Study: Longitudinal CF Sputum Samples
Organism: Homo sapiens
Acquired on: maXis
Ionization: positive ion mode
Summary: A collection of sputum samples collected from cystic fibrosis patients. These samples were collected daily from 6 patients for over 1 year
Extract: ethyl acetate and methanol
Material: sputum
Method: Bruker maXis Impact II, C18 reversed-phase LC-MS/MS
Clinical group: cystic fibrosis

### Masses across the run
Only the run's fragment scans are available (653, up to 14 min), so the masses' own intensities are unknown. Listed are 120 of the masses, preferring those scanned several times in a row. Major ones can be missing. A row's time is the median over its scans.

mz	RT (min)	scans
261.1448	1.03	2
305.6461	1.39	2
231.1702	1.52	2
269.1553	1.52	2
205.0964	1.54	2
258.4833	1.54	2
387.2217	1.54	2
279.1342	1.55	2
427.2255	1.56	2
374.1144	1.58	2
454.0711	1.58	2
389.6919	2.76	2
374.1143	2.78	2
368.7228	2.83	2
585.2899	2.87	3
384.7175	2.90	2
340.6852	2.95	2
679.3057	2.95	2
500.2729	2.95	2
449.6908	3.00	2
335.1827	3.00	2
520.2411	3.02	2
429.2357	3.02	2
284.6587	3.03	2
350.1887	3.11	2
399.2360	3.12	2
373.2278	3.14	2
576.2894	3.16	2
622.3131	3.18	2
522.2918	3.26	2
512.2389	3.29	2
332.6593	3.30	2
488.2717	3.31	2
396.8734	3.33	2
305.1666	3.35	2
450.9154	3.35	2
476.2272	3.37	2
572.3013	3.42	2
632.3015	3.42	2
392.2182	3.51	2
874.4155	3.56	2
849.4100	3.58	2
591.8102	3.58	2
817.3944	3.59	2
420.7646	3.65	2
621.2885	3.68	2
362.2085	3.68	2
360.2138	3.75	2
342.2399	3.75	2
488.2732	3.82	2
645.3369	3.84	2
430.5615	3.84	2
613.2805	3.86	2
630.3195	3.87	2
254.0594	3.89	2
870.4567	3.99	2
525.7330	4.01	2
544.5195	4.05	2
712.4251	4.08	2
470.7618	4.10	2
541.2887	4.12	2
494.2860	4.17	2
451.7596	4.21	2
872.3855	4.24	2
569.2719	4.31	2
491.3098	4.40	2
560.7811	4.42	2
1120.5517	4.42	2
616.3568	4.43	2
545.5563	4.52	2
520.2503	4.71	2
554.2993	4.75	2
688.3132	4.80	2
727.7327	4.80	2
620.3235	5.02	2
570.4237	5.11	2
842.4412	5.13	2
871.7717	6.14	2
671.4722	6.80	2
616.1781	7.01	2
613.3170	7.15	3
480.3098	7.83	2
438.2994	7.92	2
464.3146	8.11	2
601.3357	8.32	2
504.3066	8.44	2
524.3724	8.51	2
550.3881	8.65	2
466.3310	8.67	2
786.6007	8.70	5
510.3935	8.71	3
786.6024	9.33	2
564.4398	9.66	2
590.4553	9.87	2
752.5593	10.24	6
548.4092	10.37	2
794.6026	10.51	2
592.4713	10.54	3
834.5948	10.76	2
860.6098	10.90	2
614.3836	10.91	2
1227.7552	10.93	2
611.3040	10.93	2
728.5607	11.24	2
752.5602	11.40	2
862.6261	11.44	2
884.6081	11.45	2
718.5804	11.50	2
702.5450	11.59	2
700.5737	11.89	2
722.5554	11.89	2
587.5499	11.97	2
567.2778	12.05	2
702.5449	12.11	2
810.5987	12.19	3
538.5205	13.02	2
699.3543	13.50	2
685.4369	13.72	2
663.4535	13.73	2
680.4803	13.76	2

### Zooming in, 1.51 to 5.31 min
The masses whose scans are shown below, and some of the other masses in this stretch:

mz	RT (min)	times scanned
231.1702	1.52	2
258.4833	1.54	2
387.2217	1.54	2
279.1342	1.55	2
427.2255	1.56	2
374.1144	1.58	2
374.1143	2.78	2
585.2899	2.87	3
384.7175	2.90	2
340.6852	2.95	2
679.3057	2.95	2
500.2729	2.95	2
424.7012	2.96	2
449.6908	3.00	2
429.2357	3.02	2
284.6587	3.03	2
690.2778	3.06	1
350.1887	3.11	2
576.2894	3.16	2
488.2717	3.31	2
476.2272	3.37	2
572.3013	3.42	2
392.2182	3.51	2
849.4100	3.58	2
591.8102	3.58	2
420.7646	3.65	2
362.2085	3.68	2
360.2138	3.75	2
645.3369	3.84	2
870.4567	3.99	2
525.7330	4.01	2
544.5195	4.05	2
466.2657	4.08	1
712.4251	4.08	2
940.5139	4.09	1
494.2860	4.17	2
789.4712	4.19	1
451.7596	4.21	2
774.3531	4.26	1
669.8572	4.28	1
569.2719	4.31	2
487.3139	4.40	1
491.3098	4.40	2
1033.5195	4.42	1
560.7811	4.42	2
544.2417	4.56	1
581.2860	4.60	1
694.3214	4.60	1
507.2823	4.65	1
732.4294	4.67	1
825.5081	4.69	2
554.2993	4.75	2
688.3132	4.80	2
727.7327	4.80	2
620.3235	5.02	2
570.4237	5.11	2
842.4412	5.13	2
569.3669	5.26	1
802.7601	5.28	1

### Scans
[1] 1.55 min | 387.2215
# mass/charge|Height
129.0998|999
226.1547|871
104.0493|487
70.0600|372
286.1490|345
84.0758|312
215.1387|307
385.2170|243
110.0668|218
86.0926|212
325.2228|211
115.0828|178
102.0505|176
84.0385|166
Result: Low-mass fragments fit 104.0493 C7H6N+. Formula: undetermined. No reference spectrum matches.

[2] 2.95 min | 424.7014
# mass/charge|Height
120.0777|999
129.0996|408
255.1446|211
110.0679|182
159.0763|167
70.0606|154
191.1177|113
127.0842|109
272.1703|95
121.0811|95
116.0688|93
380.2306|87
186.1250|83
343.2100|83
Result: Low-mass fragments fit 159.0763 C6H11N2O3+. Formula: undetermined. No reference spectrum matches.

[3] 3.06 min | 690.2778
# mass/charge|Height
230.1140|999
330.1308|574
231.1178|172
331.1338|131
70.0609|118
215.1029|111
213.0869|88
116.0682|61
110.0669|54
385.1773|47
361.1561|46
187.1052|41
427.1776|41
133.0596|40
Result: C27H44N7O12S+; most likely C27H43N7O12S as [M+H]+. No structure assigned. Estimated probability 0.77. Likely class: Carboxylic acids and derivatives.
Annotated peaks:
- 213.0869: C9H13N2O4+
Chance of each structure for C27H43N7O12S [M+H]+:
- CSCCC(NC(=O)C(CC(=O)O)NC(=O)C(NC(=O)C(N)CC(=O)O)C(C)C)C(=O)N1CCCC1C(=O)NC(CC(N)=O)C(=O)O (in silico) 11%
- none of these 89%

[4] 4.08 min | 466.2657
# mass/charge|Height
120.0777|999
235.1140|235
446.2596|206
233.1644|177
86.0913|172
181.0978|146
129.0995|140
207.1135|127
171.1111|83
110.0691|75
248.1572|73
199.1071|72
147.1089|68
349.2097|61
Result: Losses from the precursor: HF to 446.2596. Formula: undetermined. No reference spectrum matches.

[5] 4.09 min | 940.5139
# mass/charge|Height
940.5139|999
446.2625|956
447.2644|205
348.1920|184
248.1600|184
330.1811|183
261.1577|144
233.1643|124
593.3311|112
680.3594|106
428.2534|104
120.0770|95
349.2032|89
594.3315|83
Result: Tentative composition C46H70N9O12+. Estimated probability 0.68.
Annotated peaks:
- 233.1643: C14H21N2O+
- 248.1600: C10H22N3O4+
- 940.5139: precursor

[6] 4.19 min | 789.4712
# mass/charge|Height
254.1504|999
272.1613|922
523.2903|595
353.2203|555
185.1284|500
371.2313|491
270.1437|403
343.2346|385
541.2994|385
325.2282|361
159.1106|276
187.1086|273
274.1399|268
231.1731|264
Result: [M+H]+ of C35H64N8O12; a weak lead is CC(C)CC(N)C(=O)NC(C)C(=O)NC(CO)C(=O)NC(C(=O)NC(CO)C(=O)NC(C(=O)NC(C(=O)NC(CC(C)C)C(=O)O)C(C)C)C(C)O)C(C)C or something close to it. Estimated probability 0.51.
Annotated peaks:
- 185.1284: C9H17N2O2+
- 187.1086: C8H15N2O3+
- 254.1504: C12H20N3O3+
- 325.2282: C21H29N2O+
Chance of each structure for C35H64N8O12 [M+H]+:
- CC(C)CC(N)C(=O)NC(C)C(=O)NC(CO)C(=O)NC(C(=O)NC(CO)C(=O)NC(C(=O)NC(C(=O)NC(CC(C)C)C(=O)O)C(C)C)C(C)O)C(C)C 36%
- none of these 64%

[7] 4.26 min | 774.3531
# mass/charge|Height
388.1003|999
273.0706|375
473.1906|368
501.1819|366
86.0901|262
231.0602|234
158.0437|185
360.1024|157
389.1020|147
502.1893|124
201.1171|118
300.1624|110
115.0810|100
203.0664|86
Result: Tentative composition C32H52N7O15+. Estimated probability 0.55.
Annotated peaks:
- 158.0437: C4H6N4O3+•
- 300.1624: C7H22N7O6+

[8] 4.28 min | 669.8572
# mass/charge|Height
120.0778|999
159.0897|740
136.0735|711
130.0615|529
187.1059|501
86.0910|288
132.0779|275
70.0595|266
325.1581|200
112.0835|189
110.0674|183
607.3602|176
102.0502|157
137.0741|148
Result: Formula: undetermined. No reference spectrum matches.

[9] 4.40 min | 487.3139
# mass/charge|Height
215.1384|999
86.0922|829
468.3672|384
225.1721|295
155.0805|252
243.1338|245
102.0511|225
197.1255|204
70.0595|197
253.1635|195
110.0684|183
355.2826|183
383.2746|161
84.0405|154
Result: C23H43N4O7+; most likely C23H42N4O7 as [M+H]+. No structure assigned. Estimated probability 0.79.
Annotated peaks:
- 197.1255: C5H17N4O4+
- 215.1384: C10H19N2O3+
- 225.1721: C11H21N4O+
- 243.1338: C11H19N2O4+
- 383.2746: C17H39N2O7+

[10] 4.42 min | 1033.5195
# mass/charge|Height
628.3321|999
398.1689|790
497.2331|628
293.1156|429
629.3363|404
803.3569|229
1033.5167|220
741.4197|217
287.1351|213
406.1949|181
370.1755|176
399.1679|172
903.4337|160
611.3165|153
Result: Tentative composition C47H73N10O16+. Estimated probability 0.67.

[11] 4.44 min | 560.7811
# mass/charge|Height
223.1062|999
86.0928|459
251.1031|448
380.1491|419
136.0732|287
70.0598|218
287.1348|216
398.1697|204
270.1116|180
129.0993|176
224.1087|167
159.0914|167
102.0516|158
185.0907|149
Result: Low-mass fragments fit 159.0914 C10H11N2+. Commonly read as 159.0914 (tryptophan immonium), though other structures fit. Formula: undetermined. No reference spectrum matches.

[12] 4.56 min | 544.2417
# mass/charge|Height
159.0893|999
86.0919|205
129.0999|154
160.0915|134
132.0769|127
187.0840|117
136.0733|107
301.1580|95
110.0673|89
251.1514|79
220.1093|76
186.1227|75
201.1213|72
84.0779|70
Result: Tentative composition C26H34N5O8+. This scan alone may not settle the call. Estimated probability 0.70.
Annotated peaks:
- 132.0769: C4H10N3O2+
- 186.1227: C8H16N3O2+
- 220.1093: C11H14N3O2+
- 251.1514: C12H19N4O2+
- 301.1580: C22H21O+

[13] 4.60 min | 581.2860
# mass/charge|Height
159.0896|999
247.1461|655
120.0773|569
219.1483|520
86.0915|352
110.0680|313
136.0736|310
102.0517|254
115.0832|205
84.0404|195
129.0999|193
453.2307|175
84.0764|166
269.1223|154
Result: Formula: undetermined. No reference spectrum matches.

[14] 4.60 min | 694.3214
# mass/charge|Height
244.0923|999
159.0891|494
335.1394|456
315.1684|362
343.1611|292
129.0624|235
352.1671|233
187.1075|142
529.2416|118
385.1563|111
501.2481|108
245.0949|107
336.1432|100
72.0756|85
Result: C34H44N7O9+; most likely C34H43N7O9 as [M+H]+. No structure assigned. Estimated probability 0.85.
Annotated peaks:
- 187.1075: C8H15N2O3+
- 244.0923: C9H14N3O5+
- 335.1394: C20H19N2O3+
- 343.1611: C14H23N4O6+
- 352.1671: C20H22N3O3+
- 385.1563: C24H21N2O3+

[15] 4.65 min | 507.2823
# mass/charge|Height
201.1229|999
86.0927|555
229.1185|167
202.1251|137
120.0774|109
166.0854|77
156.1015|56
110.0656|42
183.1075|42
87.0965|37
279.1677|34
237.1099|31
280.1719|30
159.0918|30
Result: [M+H]+ of C25H38N4O7; a weak lead is CC(C)CC(NC(=O)C(NC(=O)C(N)CCC(=O)O)C(C)C)C(=O)NC(Cc1ccccc1)C(=O)O or something close to it. Estimated probability 0.53. Likely class: Polypeptides.
Annotated peaks:
- 156.1015: C8H14NO2+
- 201.1229: C9H17N2O3+
- 229.1185: C10H17N2O4+

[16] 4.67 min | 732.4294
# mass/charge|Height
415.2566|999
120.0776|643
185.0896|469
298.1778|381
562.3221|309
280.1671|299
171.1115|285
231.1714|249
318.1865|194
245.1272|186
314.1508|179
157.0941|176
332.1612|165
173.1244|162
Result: C36H58N7O9+; most likely C36H57N7O9 as [M+H]+. No structure assigned. Estimated probability 0.89.
Annotated peaks:
- 231.1714: C11H23N2O3+
- 314.1508: C17H20N3O3+
- 318.1865: C22H24NO+
- 415.2566: C19H35N4O6+

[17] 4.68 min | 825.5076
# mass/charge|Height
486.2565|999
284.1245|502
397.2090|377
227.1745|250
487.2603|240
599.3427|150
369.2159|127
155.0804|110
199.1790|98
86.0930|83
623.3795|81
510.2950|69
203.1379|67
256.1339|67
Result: Tentative composition C39H69N8O11+. Estimated probability 0.76.
Annotated peaks:
- 155.0804: C5H9N5O+•
- 256.1339: C16H18NO2+
- 486.2565: C21H36N5O8+
- 510.2950: C24H40N5O7+

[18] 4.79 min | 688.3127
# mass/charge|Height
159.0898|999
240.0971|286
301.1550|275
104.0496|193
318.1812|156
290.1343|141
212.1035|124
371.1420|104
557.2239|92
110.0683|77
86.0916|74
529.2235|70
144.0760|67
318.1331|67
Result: Low-mass fragments fit 144.0760 C5H10N3O2+, 104.0496 C7H6N+. Formula: undetermined. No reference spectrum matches.

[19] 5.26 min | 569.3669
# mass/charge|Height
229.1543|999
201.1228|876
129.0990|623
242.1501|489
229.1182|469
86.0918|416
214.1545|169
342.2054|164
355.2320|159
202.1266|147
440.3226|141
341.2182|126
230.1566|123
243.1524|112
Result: C27H49N6O7+; most likely C27H48N6O7 as [M+H]+. No structure assigned. Estimated probability 0.71.
Annotated peaks:
- 201.1228: C9H17N2O3+
- 214.1545: C10H20N3O2+
- 229.1182: C10H17N2O4+
- 229.1543: C11H21N2O3+
- 242.1501: C11H20N3O3+
- 341.2182: C16H29N4O4+
- 342.2054: C18H30O6+•
- 440.3226: C22H42N5O4+

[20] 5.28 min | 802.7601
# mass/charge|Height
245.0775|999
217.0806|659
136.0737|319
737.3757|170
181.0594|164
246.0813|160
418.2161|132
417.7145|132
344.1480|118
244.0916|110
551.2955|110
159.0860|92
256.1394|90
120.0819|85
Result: Formula: undetermined. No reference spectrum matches.

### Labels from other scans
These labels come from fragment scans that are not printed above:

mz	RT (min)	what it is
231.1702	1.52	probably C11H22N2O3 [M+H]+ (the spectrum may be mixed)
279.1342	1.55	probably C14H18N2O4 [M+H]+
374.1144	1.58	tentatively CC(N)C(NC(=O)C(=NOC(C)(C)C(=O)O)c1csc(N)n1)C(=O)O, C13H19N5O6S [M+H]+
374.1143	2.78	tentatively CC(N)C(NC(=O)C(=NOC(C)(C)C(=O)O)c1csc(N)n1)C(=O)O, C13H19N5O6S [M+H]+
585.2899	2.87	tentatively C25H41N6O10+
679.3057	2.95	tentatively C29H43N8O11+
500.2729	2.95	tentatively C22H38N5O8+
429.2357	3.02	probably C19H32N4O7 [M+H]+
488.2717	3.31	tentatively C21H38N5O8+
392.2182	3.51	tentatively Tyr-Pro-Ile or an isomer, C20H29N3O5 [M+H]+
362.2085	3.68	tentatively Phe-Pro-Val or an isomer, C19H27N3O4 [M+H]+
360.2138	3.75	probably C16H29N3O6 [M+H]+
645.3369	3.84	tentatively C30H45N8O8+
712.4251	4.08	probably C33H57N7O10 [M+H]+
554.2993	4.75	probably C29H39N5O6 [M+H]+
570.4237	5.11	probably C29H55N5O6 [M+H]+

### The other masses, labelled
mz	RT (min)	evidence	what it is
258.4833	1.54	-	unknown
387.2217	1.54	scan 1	unknown
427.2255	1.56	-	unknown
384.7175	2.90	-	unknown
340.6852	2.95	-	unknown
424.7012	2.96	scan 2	unknown
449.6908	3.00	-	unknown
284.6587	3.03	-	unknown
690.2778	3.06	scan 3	probably C27H43N7O12S [M+H]+
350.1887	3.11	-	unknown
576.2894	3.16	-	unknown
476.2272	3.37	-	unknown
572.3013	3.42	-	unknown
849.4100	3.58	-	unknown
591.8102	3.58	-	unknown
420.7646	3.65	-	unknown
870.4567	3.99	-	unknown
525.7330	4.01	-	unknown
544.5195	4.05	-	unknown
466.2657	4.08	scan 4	unknown
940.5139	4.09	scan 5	tentatively C46H70N9O12+
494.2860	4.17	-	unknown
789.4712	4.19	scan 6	tentatively CC(C)CC(N)C(=O)NC(C)C(=O)NC(CO)C(=O)NC(C(=O)NC(CO)C(=O)NC(C(=O)NC(C(=O)NC(CC(C)C)C(=O)O)C(C)C)C(C)O)C(C)C or an isomer, C35H64N8O12 [M+H]+
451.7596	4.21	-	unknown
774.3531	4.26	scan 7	tentatively C32H52N7O15+
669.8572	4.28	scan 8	unknown
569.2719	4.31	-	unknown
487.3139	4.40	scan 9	probably C23H42N4O7 [M+H]+
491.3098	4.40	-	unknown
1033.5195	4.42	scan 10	tentatively C47H73N10O16+
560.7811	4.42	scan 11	unknown
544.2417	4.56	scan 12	tentatively C26H34N5O8+
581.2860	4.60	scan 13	unknown
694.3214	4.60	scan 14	probably C34H43N7O9 [M+H]+
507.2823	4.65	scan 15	tentatively CC(C)CC(NC(=O)C(NC(=O)C(N)CCC(=O)O)C(C)C)C(=O)NC(Cc1ccccc1)C(=O)O or an isomer, C25H38N4O7 [M+H]+
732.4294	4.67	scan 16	probably C36H57N7O9 [M+H]+
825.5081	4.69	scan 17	tentatively C39H69N8O11+
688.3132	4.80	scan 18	unknown
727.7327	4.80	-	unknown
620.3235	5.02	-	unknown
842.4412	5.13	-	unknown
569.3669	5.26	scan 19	probably C27H48N6O7 [M+H]+
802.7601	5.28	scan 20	unknown